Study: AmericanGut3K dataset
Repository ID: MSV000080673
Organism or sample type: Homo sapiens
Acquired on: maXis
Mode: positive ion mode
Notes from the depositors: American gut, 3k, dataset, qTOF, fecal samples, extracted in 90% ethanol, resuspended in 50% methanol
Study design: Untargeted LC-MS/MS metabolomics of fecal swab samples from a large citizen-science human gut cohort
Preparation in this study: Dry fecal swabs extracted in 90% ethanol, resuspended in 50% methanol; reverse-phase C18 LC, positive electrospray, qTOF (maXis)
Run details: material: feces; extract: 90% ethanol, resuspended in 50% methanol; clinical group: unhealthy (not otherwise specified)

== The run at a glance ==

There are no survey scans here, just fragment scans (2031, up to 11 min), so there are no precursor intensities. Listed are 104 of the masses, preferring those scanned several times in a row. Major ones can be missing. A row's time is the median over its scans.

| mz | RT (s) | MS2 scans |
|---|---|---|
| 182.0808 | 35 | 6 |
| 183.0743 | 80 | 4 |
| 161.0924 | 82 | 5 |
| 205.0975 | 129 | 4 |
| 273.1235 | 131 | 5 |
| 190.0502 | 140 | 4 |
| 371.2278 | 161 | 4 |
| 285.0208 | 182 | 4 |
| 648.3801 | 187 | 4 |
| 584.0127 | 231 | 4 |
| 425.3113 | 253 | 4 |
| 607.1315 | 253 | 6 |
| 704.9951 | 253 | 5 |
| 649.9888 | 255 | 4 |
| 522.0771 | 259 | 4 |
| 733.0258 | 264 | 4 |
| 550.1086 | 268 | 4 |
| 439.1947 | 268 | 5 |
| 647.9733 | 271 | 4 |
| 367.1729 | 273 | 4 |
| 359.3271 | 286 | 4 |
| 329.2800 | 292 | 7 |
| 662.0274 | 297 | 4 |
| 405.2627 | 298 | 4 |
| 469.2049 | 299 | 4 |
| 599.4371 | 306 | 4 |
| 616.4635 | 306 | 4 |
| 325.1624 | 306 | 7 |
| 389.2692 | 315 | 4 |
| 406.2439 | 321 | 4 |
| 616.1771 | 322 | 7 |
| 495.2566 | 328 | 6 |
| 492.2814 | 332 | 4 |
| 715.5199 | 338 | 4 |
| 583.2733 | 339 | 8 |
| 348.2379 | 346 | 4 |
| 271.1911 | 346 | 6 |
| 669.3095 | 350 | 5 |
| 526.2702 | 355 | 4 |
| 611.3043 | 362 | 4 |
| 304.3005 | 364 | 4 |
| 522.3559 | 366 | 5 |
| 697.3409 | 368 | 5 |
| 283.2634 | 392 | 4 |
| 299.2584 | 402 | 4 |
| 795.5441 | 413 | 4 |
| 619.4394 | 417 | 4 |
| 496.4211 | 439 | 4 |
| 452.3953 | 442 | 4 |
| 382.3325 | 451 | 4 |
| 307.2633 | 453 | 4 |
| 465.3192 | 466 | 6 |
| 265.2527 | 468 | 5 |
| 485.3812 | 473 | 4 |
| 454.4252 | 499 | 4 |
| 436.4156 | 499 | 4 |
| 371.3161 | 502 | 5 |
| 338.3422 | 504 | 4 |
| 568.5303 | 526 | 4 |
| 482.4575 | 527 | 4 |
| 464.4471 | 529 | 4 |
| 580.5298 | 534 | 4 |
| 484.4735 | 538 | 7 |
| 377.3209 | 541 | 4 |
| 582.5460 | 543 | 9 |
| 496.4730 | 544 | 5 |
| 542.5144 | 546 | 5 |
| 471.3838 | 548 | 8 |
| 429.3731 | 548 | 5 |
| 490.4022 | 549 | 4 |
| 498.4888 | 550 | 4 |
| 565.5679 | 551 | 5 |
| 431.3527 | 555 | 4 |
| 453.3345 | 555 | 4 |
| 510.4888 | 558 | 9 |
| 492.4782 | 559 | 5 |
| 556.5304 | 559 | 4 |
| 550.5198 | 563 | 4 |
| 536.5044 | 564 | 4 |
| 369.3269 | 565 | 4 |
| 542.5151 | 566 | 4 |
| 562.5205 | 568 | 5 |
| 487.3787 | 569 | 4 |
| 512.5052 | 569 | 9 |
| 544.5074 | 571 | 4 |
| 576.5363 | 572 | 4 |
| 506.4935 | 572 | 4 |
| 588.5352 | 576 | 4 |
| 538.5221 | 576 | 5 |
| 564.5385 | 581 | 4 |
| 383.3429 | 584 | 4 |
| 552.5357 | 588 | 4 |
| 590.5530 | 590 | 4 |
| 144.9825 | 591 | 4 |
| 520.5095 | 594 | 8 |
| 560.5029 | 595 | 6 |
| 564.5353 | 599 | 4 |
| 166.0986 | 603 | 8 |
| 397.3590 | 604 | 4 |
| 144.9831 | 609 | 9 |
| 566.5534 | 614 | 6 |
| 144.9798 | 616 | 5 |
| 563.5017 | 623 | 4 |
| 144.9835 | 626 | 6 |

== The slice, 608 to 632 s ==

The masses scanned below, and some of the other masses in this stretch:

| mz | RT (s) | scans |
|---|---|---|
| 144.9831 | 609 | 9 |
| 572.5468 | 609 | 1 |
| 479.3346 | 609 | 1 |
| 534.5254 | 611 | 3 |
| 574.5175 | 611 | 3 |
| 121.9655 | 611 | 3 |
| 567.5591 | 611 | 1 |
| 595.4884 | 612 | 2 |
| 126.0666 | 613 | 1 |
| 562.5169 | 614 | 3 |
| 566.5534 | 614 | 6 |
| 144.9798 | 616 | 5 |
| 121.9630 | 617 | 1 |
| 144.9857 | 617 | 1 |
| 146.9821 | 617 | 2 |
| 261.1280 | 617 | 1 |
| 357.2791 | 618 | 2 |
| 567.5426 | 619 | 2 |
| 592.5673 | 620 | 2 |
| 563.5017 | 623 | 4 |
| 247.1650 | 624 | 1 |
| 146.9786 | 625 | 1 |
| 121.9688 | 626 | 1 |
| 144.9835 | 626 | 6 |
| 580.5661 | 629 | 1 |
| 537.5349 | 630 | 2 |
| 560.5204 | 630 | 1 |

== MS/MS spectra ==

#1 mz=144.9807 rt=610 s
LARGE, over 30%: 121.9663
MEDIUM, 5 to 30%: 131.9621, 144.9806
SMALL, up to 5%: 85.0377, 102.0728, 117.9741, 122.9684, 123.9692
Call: Reads as inorganic or metal-containing ion. Estimated probability 0.80.

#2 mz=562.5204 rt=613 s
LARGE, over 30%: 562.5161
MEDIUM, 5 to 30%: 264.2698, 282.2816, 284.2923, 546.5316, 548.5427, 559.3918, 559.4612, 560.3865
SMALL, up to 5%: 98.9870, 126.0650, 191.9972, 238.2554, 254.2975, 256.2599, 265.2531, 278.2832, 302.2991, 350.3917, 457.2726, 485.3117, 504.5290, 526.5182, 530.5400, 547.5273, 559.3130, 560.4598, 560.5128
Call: Fragments are those of a ceramide. Mass fits Cer 36:3;O2, C36H67NO3, as [M+H]+.
Fragment ions: 562.5161: C36H68NO3+ precursor | 265.2531: C18H33O+ | 264.2698: C18H34N+

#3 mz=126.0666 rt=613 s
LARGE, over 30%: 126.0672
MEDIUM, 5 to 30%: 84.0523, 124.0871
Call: Tentative composition C5H8N3O+. This scan alone may not settle the call.

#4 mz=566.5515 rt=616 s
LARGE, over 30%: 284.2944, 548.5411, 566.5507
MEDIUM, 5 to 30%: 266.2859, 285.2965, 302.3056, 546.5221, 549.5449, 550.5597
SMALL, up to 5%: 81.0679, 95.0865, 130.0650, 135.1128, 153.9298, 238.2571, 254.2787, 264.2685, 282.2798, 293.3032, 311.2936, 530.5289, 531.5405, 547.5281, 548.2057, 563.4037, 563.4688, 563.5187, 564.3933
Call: Tentatively the lipid Cer 36:1;O2 (C36H71NO3, [M+H]+). Estimated probability 0.55.
Fragment ions: 566.5507: C36H72NO3+ precursor | 548.5411: C36H70NO2+ loss of H2O | 530.5289: C36H68NO+ loss of 2 H2O | 302.3056: C18H40NO2+ | 284.2944: C18H38NO+ | 282.2798: C18H36NO+ | 264.2685: C18H34N+

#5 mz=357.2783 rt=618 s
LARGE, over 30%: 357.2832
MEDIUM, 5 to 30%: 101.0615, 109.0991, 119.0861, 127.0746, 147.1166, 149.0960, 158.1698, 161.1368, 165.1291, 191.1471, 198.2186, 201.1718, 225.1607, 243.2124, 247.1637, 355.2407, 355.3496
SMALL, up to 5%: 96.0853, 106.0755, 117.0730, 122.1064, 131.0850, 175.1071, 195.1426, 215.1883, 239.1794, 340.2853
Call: Fragments with one fitting formula: 149.0960 C10H13O+, 147.1166 C11H15+, 119.0861 C9H11+. No confident formula. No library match.

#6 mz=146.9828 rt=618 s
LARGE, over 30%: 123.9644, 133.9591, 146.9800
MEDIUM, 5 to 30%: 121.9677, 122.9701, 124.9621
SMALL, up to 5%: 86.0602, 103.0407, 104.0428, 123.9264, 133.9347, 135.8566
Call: Reads as inorganic or metal-containing ion. Estimated probability 0.80.

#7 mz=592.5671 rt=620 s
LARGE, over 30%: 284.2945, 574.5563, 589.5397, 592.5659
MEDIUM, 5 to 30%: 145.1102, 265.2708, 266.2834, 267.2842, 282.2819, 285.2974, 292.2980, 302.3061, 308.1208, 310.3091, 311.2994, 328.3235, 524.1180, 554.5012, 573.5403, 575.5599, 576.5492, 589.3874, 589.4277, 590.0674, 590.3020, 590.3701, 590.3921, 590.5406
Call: C38H74NO3+; most likely C38H73NO3 as [M+H]+. No structure assigned.

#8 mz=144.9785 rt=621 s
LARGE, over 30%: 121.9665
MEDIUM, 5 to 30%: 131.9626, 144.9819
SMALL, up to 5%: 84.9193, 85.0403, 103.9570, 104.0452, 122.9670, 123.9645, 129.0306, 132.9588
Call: Reads as inorganic or metal-containing ion. Estimated probability 0.80.

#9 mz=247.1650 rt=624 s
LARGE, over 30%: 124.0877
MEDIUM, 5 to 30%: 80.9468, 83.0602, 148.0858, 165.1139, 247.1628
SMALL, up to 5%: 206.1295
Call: Tentative composition C11H23N2O4+. This scan alone may not settle the call. Estimated probability 0.85.
Fragment ions: 247.1628: C11H23N2O4+ precursor | 83.0602: C4H7N2+

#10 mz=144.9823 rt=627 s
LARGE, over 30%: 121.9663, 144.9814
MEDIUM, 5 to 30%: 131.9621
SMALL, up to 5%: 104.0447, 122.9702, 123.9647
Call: Reads as inorganic or metal-containing ion. Estimated probability 0.80.

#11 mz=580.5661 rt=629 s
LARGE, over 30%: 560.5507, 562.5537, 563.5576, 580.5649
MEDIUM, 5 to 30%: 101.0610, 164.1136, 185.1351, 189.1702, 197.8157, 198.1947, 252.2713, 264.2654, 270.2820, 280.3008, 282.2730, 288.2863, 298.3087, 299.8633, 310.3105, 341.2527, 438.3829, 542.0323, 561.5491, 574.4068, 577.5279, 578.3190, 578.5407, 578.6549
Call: Tentative composition C37H74NO3+.

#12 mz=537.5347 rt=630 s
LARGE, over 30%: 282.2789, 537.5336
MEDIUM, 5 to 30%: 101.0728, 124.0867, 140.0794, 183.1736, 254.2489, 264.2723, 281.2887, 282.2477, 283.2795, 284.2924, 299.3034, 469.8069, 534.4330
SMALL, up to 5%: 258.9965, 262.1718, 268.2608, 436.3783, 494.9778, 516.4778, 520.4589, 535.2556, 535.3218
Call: Tentatively N-[2-(hexadecanoylamino)ethyl]hexadecanamide, CCCCCCCCCCCCCCCC(=O)NCCNC(=O)CCCCCCCCCCCCCCC or a related isomer (C34H68N2O2, [M+H]+). This scan alone may not settle the call. Estimated probability 0.68.
Fragment ions: 537.5336: C34H69N2O2+ precursor | 282.2789: C18H36NO+ | 254.2489: C16H32NO+

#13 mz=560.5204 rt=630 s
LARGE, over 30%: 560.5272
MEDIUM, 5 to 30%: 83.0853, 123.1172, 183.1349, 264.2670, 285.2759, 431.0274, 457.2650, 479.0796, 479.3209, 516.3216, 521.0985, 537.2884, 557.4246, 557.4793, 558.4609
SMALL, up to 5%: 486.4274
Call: Fragments with one fitting formula: 123.1172 C9H15+, 83.0853 C6H11+. No confident formula. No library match.

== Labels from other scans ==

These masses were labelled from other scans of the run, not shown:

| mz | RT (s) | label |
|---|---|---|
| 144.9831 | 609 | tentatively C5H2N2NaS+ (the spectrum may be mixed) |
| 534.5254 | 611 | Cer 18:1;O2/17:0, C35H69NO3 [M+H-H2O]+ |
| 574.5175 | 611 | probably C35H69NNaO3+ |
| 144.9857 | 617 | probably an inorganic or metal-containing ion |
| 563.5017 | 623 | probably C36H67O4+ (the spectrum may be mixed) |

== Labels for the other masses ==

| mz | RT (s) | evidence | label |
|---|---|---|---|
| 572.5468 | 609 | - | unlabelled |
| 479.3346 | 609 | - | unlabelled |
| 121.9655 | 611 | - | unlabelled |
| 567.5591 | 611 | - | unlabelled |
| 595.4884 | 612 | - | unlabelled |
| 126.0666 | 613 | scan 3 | tentatively C5H8N3O+ |
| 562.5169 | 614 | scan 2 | Cer 36:3;O2, C36H67NO3 [M+H]+ |
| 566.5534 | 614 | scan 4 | tentatively Cer 36:1;O2, C36H71NO3 [M+H]+ |
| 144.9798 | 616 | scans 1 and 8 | probably an inorganic or metal-containing ion |
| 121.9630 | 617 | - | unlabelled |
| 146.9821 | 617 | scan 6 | probably an inorganic or metal-containing ion |
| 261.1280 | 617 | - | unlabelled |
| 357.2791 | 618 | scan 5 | unlabelled |
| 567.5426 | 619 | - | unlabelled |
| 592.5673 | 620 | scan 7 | probably C38H73NO3 [M+H]+ |
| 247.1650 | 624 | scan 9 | tentatively C11H23N2O4+ |
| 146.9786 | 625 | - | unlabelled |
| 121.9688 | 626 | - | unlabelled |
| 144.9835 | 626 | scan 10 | probably an inorganic or metal-containing ion |
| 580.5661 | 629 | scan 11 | tentatively C37H74NO3+ |
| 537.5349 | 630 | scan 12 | tentatively N-[2-(hexadecanoylamino)ethyl]hexadecanamide or an isomer, C34H68N2O2 [M+H]+, usually a lab contaminant |
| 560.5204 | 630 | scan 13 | unlabelled |